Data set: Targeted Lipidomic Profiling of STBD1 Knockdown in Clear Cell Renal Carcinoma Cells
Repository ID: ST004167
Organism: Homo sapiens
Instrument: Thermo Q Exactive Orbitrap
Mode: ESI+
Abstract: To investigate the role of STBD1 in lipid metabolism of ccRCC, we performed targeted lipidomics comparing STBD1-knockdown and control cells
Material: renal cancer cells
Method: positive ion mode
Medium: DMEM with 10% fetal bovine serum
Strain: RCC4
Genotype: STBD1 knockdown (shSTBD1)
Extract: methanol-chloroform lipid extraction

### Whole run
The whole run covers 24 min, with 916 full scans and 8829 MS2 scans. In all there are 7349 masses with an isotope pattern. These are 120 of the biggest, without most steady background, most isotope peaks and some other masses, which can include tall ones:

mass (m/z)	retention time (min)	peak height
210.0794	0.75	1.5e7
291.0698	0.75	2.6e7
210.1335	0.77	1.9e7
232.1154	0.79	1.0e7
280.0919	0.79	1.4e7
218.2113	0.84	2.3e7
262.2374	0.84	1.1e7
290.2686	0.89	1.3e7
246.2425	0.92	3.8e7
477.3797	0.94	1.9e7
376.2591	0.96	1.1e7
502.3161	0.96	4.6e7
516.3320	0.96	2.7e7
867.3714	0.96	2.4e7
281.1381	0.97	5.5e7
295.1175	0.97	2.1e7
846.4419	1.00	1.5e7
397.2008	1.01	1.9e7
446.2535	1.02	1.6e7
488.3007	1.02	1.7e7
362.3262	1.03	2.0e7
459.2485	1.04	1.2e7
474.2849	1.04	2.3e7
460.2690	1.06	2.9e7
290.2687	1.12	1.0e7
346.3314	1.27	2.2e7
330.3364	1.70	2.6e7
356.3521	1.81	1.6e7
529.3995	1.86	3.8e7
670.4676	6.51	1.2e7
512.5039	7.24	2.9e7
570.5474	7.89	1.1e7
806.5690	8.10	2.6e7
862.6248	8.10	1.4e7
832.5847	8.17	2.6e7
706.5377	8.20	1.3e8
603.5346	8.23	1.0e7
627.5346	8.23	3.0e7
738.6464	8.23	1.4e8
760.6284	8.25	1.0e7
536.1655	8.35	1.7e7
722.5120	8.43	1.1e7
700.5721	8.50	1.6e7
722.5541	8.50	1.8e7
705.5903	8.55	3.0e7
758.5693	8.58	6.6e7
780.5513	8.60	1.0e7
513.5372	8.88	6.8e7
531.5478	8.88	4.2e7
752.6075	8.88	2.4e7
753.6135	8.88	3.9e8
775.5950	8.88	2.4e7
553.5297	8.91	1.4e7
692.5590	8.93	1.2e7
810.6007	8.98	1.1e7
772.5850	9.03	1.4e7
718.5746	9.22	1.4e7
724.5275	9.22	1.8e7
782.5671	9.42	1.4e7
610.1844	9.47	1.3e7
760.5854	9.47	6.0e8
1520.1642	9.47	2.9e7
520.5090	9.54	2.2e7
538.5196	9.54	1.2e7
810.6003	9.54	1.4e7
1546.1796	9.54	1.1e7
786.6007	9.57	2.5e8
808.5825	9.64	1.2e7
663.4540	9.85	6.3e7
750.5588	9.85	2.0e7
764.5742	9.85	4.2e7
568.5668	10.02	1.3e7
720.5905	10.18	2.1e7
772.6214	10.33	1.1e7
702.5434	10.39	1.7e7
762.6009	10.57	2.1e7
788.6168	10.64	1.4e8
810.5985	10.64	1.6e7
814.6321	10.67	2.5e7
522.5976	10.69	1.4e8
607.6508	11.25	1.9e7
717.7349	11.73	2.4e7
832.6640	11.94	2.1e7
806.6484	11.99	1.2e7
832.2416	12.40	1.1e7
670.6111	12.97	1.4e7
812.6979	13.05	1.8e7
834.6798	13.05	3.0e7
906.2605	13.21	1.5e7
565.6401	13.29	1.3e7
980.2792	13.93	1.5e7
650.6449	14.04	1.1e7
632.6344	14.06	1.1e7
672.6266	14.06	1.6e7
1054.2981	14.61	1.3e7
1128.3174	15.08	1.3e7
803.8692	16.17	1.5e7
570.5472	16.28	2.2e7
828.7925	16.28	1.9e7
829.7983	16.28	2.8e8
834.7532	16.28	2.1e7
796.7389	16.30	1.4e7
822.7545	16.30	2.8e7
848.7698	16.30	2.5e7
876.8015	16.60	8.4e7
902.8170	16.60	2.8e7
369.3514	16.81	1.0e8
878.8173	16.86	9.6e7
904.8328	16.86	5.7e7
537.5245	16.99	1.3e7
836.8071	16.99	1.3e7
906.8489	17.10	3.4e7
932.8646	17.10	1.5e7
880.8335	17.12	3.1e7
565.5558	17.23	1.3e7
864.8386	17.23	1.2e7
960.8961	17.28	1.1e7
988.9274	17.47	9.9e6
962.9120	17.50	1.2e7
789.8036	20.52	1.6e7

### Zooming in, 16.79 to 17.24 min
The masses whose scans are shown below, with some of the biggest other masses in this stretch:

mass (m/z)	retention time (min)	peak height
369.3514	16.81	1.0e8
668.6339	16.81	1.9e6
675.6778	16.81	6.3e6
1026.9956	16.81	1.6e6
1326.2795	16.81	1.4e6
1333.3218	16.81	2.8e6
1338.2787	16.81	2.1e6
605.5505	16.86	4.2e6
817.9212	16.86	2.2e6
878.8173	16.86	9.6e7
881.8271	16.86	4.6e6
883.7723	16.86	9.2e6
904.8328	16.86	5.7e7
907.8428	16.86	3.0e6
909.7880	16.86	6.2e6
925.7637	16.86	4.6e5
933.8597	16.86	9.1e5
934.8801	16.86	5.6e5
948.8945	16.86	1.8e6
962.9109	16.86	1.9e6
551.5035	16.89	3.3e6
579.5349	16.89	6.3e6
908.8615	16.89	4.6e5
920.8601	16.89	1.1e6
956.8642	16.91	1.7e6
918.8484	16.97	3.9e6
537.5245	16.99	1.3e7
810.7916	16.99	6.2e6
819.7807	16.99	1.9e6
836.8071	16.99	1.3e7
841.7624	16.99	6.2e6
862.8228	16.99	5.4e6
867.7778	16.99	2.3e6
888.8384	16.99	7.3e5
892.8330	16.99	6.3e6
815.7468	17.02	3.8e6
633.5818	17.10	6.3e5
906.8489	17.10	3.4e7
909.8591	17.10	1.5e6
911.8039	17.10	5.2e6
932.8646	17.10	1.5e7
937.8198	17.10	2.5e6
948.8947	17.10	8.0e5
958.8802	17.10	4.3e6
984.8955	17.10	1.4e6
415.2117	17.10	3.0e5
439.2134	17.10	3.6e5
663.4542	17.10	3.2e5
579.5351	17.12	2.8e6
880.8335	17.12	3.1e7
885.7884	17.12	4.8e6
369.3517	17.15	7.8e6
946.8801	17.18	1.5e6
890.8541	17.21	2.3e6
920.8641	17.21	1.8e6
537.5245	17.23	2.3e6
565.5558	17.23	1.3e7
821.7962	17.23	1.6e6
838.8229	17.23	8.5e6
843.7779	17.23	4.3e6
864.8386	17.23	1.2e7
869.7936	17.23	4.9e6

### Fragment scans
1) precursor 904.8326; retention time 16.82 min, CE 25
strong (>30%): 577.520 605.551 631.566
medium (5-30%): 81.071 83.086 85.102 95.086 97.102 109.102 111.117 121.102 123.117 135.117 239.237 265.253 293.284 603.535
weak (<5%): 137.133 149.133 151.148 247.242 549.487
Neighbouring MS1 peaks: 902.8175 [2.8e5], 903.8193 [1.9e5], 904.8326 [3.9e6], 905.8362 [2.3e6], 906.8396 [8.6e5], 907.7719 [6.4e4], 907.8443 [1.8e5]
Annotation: Level 3: TG 54:2 | C57H106O6 | [M+NH4]+.
Annotated peaks: m/z 81.071 C6H9+ | m/z 83.086 C6H11+ | m/z 85.102 C6H13+ | m/z 95.086 C7H11+ | m/z 97.102 C7H13+ | m/z 109.102 C8H13+ | m/z 111.117 C8H15+ | m/z 121.102 C9H13+ | m/z 123.117 C9H15+ | m/z 135.117 C10H15+ | m/z 137.133 C10H17+ | m/z 149.133 C11H17+

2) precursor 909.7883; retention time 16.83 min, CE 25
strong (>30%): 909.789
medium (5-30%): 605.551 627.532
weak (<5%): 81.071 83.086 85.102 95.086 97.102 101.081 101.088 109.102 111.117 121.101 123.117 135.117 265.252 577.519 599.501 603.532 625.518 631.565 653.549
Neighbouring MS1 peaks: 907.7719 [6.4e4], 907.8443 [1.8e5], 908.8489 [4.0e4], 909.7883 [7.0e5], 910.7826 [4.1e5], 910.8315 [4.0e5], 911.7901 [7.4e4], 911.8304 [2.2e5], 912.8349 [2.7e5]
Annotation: Comes out with scan 1, and together they fit one molecule, C57H106O6, as [M+NH4]+ there and [M+Na]+ here. The ion is then C57H106NaO6+.

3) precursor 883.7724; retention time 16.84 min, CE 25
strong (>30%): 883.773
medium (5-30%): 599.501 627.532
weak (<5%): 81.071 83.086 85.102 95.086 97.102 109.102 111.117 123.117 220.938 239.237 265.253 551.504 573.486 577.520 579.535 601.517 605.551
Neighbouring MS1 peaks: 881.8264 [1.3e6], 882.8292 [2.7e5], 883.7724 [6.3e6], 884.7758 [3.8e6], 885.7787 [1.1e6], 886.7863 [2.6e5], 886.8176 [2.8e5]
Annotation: Ion formula C55H104NaO6+; adduct and structure open. (p = 0.98). Likely class: Glycerolipids.
Annotated peaks: m/z 81.071 C6H9+ | m/z 83.086 C6H11+ | m/z 85.102 C6H13+ | m/z 95.086 C7H11+ | m/z 97.102 C7H13+ | m/z 109.102 C8H13+ | m/z 111.117 C8H15+ | m/z 123.117 C9H15+ | m/z 265.253 C18H33O+ | m/z 551.504 C33H68NaO4+ | m/z 577.520 C35H70NaO4+ | m/z 579.535 C35H72NaO4+ | m/z 605.551 C37H74NaO4+ | m/z 883.773 precursor

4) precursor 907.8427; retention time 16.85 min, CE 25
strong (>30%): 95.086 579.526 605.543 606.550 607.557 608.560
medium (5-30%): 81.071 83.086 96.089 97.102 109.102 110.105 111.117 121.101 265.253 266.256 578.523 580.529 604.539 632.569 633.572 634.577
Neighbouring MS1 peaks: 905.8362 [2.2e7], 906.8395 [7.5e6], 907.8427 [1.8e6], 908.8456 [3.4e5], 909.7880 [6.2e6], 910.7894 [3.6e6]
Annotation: Ion formula C56H111N2O6+; adduct and structure open. This ion alone may not settle the call. (p = 0.95).
Annotated peaks: m/z 81.071 C6H9+ | m/z 83.086 C6H11+ | m/z 95.086 C7H11+ | m/z 97.102 C7H13+ | m/z 109.102 C8H13+ | m/z 111.117 C8H15+ | m/z 121.101 C9H13+ | m/z 606.550 C38H72NO4+ | m/z 633.572 C40H75NO4+•

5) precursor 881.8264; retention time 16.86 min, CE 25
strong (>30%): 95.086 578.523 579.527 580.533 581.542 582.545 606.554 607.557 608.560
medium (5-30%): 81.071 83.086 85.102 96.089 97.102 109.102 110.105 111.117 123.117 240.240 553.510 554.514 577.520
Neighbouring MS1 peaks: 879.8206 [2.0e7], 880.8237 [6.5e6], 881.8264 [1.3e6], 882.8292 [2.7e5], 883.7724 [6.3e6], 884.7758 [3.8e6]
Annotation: Ion formula C54H109N2O6+; adduct and structure open. This ion alone may not settle the call. (p = 0.94).
Annotated peaks: m/z 81.071 C6H9+ | m/z 83.086 C6H11+ | m/z 85.102 C6H13+ | m/z 95.086 C7H11+ | m/z 97.102 C7H13+ | m/z 109.102 C8H13+ | m/z 111.117 C8H15+ | m/z 123.117 C9H15+ | m/z 580.533 C36H70NO4+

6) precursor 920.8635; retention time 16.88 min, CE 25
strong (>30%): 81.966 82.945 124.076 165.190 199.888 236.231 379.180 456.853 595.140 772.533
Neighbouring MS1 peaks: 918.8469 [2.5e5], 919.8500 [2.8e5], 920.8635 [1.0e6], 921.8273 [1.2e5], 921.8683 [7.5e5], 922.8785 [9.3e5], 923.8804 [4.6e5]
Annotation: Best ion formula, uncertain: C58H114NO6+. Much of the strong signal is not assigned to this ion.

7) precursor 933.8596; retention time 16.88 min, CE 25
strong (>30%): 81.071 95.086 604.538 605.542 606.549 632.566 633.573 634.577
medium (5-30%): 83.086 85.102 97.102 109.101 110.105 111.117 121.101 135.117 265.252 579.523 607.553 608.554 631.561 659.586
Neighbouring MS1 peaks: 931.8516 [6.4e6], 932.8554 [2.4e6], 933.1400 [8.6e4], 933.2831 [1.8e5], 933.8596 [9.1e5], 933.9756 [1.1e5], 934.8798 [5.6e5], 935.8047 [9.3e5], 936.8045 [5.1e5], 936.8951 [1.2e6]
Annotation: Ion formula C58H113N2O6+; adduct and structure open. This ion alone may not settle the call. (p = 0.94).
Annotated peaks: m/z 81.071 C6H9+ | m/z 83.086 C6H11+ | m/z 85.102 C6H13+ | m/z 95.086 C7H11+ | m/z 97.102 C7H13+ | m/z 109.101 C8H13+ | m/z 111.117 C8H15+ | m/z 121.101 C9H13+ | m/z 135.117 C10H15+ | m/z 605.542 C38H71NO4+• | m/z 606.549 C38H72NO4+ | m/z 633.573 C40H75NO4+•

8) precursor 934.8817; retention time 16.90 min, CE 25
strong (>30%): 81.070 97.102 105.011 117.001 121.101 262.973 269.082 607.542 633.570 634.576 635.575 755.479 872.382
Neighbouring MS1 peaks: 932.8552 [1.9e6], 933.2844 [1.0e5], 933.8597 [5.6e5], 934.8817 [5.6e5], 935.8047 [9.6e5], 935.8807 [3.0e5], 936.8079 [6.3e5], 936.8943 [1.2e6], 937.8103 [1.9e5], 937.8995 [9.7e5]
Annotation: Best ion formula, uncertain: C59H116NO6+. A better scan would help confirm this.

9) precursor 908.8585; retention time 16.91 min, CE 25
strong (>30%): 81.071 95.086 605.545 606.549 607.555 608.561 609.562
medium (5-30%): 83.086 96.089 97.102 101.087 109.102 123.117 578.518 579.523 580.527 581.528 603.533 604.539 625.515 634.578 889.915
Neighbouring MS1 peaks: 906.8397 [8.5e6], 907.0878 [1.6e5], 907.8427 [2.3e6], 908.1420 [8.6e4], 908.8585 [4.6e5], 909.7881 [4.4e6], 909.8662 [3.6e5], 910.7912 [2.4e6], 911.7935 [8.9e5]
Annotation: Low-mass fragments fit 123.117 C9H15+, 109.102 C8H13+, 97.102 C7H13+, 95.086 C7H11+, 83.086 C6H11+, 81.071 C6H9+. No confident formula. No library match.

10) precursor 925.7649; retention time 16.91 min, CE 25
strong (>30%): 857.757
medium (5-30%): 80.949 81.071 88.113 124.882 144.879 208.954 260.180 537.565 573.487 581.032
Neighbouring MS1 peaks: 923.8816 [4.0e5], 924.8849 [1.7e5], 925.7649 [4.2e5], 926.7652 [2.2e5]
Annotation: Appears at about the same time as scan 1, and together they fit one molecule, C57H106O6, as [M+NH4]+ there and [M+K]+ here. So this ion is probably C57H106KO6+.

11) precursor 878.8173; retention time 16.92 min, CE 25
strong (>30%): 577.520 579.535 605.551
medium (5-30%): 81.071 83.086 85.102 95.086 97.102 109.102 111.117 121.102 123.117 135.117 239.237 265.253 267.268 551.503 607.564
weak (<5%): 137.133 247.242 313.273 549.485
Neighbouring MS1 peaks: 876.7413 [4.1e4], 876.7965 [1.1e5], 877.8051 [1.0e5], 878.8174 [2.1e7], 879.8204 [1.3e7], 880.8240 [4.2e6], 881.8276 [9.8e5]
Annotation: Lipid: TG 52:1 (C55H104O6, [M+NH4]+).
Annotated peaks: m/z 81.071 C6H9+ | m/z 83.086 C6H11+ | m/z 85.102 C6H13+ | m/z 95.086 C7H11+ | m/z 97.102 C7H13+ | m/z 109.102 C8H13+ | m/z 111.117 C8H15+ | m/z 121.102 C9H13+ | m/z 123.117 C9H15+ | m/z 135.117 C10H15+ | m/z 137.133 C10H17+

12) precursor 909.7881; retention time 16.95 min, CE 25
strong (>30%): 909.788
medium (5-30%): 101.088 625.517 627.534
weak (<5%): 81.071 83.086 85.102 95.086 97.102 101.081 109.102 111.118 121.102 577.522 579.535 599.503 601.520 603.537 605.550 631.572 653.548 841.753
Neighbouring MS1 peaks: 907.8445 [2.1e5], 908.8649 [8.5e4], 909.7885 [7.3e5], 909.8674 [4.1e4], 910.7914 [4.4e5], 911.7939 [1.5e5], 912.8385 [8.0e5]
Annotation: Elutes with scan 1, and together they fit one molecule, C57H106O6, as [M+NH4]+ there and [M+Na]+ here. That would make the ion C57H106NaO6+.
Annotated peaks: m/z 81.071 C6H9+ | m/z 83.086 C6H11+ | m/z 85.102 C6H13+ | m/z 95.086 C7H11+ | m/z 97.102 C7H13+ | m/z 109.102 C8H13+ | m/z 111.118 C8H15+ | m/z 121.102 C9H13+ | m/z 577.522 C37H69O4+ | m/z 579.535 C35H72NaO4+ | m/z 599.503 C37H68NaO4+ | m/z 601.520 C37H70NaO4+ | m/z 603.537 C39H71O4+ | m/z 605.550 C37H74NaO4+ | m/z 627.534 C39H72NaO4+ | m/z 909.788 precursor

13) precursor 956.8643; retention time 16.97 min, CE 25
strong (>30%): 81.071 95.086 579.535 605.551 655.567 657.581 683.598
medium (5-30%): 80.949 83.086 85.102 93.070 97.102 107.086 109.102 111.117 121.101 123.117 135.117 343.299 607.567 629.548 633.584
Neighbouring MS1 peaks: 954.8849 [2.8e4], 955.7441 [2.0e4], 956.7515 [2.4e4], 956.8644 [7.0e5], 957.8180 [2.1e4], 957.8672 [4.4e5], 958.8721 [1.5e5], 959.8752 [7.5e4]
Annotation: [M+NH4]+ of TG 58:4, C61H110O6 (rule-based lipid annotation). Sum composition; the individual chains are not resolved.
Annotated peaks: m/z 81.071 C6H9+ | m/z 83.086 C6H11+ | m/z 85.102 C6H13+ | m/z 93.070 C7H9+ | m/z 95.086 C7H11+ | m/z 97.102 C7H13+ | m/z 107.086 C8H11+ | m/z 109.102 C8H13+ | m/z 111.117 C8H15+ | m/z 121.101 C9H13+ | m/z 123.117 C9H15+ | m/z 135.117 C10H15+ | m/z 633.584 C41H77O4+

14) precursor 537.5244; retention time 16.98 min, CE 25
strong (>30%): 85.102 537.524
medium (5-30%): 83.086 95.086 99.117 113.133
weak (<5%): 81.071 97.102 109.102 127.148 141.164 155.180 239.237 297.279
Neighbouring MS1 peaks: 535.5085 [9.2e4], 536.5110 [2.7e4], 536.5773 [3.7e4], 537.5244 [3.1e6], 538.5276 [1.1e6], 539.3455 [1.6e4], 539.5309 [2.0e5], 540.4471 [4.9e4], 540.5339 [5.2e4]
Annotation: The ion is best explained as C35H69O3+.
Annotated peaks: m/z 83.086 C6H11+ | m/z 85.102 C6H13+ | m/z 95.086 C7H11+ | m/z 99.117 C7H15+ | m/z 113.133 C8H17+ | m/z 537.524 precursor

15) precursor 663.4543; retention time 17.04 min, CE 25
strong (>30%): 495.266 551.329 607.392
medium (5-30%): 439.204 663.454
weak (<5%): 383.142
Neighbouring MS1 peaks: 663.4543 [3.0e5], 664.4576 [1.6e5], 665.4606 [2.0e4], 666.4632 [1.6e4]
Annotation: [M+H]+ of C42H63O4P, probably Tris(2,4-di-tert-butylphenyl)phosphate, CC(C)(C)c1ccc(OP(=O)(Oc2ccc(C(C)(C)C)cc2C(C)(C)C)Oc2ccc(C(C)(C)C)cc2C(C)(C)C)c(C(C)(C)C)c1.

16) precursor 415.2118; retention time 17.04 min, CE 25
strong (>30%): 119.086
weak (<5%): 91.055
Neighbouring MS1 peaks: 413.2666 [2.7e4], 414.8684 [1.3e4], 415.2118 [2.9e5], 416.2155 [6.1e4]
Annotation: Ion formula C24H31O6+; adduct and structure open. (p = 0.96).
Annotated peaks: m/z 119.086 C9H11+

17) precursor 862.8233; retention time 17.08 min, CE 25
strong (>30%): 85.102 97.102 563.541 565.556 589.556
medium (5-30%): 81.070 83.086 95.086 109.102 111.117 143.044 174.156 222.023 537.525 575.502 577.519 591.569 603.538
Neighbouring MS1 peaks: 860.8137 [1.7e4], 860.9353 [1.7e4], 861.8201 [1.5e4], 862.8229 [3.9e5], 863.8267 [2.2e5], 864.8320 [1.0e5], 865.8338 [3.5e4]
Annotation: Ion formula C55H108NO5+; adduct and structure open.

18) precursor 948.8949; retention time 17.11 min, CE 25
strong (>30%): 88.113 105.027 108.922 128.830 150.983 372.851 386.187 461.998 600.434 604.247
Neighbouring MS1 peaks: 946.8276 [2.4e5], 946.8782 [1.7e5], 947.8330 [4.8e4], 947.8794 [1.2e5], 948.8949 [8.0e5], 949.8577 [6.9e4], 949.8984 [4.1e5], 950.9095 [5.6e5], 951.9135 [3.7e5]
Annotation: Best ion formula, uncertain: C60H118NO6+.

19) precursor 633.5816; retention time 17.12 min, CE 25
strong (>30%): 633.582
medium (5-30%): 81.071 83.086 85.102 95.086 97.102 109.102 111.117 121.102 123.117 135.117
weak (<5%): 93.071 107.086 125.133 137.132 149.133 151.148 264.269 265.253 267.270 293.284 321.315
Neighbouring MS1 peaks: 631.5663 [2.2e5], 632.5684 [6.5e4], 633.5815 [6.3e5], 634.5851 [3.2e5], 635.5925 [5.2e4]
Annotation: Ion formula C41H77O4+; adduct and structure open. (p = 0.94). Likely class: Glycerolipids.
Annotated peaks: m/z 81.071 C6H9+ | m/z 83.086 C6H11+ | m/z 85.102 C6H13+ | m/z 93.071 C7H9+ | m/z 95.086 C7H11+ | m/z 97.102 C7H13+ | m/z 107.086 C8H11+ | m/z 109.102 C8H13+ | m/z 111.117 C8H15+ | m/z 121.102 C9H13+ | m/z 123.117 C9H15+ | m/z 125.133 C9H17+ | m/z 135.117 C10H15+ | m/z 137.132 C10H17+ | m/z 149.133 C11H17+ | m/z 151.148 C11H19+ | m/z 265.253 C18H33O+ | m/z 267.270 C18H35O+ | m/z 633.582 precursor

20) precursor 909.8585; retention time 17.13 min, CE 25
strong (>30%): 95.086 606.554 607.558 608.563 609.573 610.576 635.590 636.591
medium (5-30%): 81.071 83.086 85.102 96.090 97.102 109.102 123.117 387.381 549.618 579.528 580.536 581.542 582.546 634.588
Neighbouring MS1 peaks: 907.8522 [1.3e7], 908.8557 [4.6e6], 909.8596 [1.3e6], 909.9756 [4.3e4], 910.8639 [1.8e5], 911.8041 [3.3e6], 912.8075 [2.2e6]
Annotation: Ion formula C56H113N2O6+; adduct and structure open. This ion alone may not settle the call. (p = 0.96).
Annotated peaks: m/z 81.071 C6H9+ | m/z 83.086 C6H11+ | m/z 85.102 C6H13+ | m/z 95.086 C7H11+ | m/z 97.102 C7H13+ | m/z 109.102 C8H13+ | m/z 123.117 C9H15+ | m/z 608.563 C38H74NO4+

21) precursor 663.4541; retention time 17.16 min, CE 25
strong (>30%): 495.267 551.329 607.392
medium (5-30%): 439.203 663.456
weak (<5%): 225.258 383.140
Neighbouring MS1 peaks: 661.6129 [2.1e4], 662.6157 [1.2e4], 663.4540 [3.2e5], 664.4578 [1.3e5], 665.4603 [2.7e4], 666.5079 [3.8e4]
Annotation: [M+H]+ of C42H63O4P, probably Tris(2,4-di-tert-butylphenyl)phosphate, CC(C)(C)c1ccc(OP(=O)(Oc2ccc(C(C)(C)C)cc2C(C)(C)C)Oc2ccc(C(C)(C)C)cc2C(C)(C)C)c(C(C)(C)C)c1.

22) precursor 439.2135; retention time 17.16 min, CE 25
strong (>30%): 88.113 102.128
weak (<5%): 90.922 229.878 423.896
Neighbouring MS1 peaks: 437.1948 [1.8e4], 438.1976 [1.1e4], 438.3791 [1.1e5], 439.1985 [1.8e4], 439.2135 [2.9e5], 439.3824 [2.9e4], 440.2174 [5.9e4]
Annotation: Low-mass fragments fit 102.128 C6H16N+, 88.113 C5H14N+. Tentative formulas, best first: C27H27N4O2+, score 0.13. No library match.

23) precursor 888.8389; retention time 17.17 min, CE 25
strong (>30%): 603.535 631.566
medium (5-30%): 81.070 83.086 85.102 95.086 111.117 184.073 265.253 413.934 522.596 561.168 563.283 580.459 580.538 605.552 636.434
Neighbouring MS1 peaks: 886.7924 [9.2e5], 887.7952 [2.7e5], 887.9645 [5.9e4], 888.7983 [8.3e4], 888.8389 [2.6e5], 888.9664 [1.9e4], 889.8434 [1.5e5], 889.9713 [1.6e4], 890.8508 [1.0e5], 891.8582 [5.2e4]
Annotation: Best ion formula, uncertain: C57H110NO5+.

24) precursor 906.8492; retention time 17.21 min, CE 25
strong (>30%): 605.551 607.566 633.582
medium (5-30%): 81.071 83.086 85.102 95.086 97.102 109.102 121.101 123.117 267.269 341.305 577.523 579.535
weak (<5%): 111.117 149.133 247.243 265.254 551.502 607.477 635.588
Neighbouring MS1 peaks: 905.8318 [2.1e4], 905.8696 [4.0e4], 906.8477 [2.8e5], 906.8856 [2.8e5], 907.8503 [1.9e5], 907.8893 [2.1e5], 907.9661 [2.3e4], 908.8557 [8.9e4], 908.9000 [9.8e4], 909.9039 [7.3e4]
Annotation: Ion formula C57H112NO6+; adduct and structure open. The spectrum may be mixed.

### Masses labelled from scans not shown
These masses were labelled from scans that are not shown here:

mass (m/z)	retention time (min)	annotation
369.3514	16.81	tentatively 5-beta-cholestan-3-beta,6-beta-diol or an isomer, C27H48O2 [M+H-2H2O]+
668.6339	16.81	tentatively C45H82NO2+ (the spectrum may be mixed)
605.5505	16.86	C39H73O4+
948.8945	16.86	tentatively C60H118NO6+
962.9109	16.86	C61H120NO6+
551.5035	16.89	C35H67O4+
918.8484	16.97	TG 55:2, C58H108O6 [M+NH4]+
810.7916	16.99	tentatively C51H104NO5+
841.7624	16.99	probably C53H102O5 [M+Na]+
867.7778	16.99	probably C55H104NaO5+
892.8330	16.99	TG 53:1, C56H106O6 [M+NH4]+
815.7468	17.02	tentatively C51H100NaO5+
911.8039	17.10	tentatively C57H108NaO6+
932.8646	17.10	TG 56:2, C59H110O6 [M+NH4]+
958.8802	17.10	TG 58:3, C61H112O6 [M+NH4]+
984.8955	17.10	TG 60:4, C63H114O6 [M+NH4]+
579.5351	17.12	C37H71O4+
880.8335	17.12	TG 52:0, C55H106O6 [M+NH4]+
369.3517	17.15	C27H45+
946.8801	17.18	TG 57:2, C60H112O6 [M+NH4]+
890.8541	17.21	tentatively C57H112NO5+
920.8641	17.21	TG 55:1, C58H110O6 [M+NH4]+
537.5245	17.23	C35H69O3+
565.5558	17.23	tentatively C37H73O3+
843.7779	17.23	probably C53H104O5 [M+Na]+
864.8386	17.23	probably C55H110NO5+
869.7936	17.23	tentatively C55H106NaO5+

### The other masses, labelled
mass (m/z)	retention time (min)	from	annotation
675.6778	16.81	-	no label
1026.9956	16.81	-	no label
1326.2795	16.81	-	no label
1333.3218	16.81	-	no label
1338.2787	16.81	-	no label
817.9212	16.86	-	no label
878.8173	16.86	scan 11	TG 52:1, C55H104O6 [M+NH4]+
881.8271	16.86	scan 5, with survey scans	probably an isotope peak of 878.8173, and not the ion that its scan alone suggests
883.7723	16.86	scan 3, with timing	probably [M+Na]+ of the molecule that gives 878.8173 (TG 52:1)
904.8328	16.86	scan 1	TG 54:2, C57H106O6 [M+NH4]+
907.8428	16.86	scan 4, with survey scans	probably an isotope peak of 904.8328, and not the ion that its scan alone suggests
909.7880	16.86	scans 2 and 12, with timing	probably [M+Na]+ of the molecule that gives 904.8328 (TG 54:2)
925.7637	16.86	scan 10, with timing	probably [M+K]+ of the molecule that gives 904.8328 (TG 54:2)
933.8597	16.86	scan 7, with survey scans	probably an isotope peak of 930.8484, and not the ion that its scan alone suggests
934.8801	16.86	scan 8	tentatively C59H116NO6+
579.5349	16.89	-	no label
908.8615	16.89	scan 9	no label
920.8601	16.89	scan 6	tentatively C58H114NO6+ (the spectrum may be mixed)
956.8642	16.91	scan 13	TG 58:4, C61H110O6 [M+NH4]+
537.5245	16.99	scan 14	C35H69O3+
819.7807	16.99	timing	probably [M+H]+ of the molecule that gives 841.7624 (C53H102O5)
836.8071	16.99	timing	probably [M+NH4]+ of the molecule that gives 841.7624 (C53H102O5)
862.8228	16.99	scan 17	probably C55H108NO5+
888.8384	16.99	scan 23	tentatively C57H110NO5+
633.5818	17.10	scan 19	C41H77O4+
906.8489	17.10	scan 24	probably C57H112NO6+ (the spectrum may be mixed)
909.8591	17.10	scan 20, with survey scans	probably an isotope peak of 906.8489, and not the ion that its scan alone suggests
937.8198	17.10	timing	probably [M+Na]+ of the molecule that gives 932.8646 (TG 56:2)
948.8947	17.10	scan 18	tentatively C60H118NO6+
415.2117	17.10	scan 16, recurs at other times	C24H31O6+ (perhaps background, or a peak's tail)
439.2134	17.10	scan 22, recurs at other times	no label (perhaps background, or a peak's tail)
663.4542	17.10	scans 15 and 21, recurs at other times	likely Tris(2,4-di-tert-butylphenyl)phosphate, C42H63O4P [M+H]+, usually a lab contaminant (perhaps background, or a peak's tail)
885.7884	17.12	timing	probably [M+Na]+ of the molecule that gives 880.8335 (TG 52:0)
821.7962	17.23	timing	probably [M+H]+ of the molecule that gives 843.7779 (C53H104O5)
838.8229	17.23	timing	probably [M+NH4]+ of the molecule that gives 843.7779 (C53H104O5)

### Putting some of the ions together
- At 16.86 min, 2 masses probably come from one molecule, TG 52:1 (C55H104O6): 878.8173 [M+NH4]+ and 883.7723 [M+Na]+.
- At 16.86 min, 3 masses probably come from one molecule, TG 54:2 (C57H106O6): 904.8328 [M+NH4]+, 909.7880 [M+Na]+ and 925.7637 [M+K]+.
- At 16.99 min, 3 masses probably come from one molecule, C53H102O5: 841.7624 [M+Na]+, 819.7807 [M+H]+ and 836.8071 [M+NH4]+.
- At 17.10 min, 2 masses probably come from one molecule, TG 56:2 (C59H110O6): 932.8646 [M+NH4]+ and 937.8198 [M+Na]+.
- At 17.12 min, 2 masses probably come from one molecule, TG 52:0 (C55H106O6): 880.8335 [M+NH4]+ and 885.7884 [M+Na]+.
- At 17.23 min, 3 masses probably come from one molecule, C53H104O5: 843.7779 [M+Na]+, 821.7962 [M+H]+ and 838.8229 [M+NH4]+.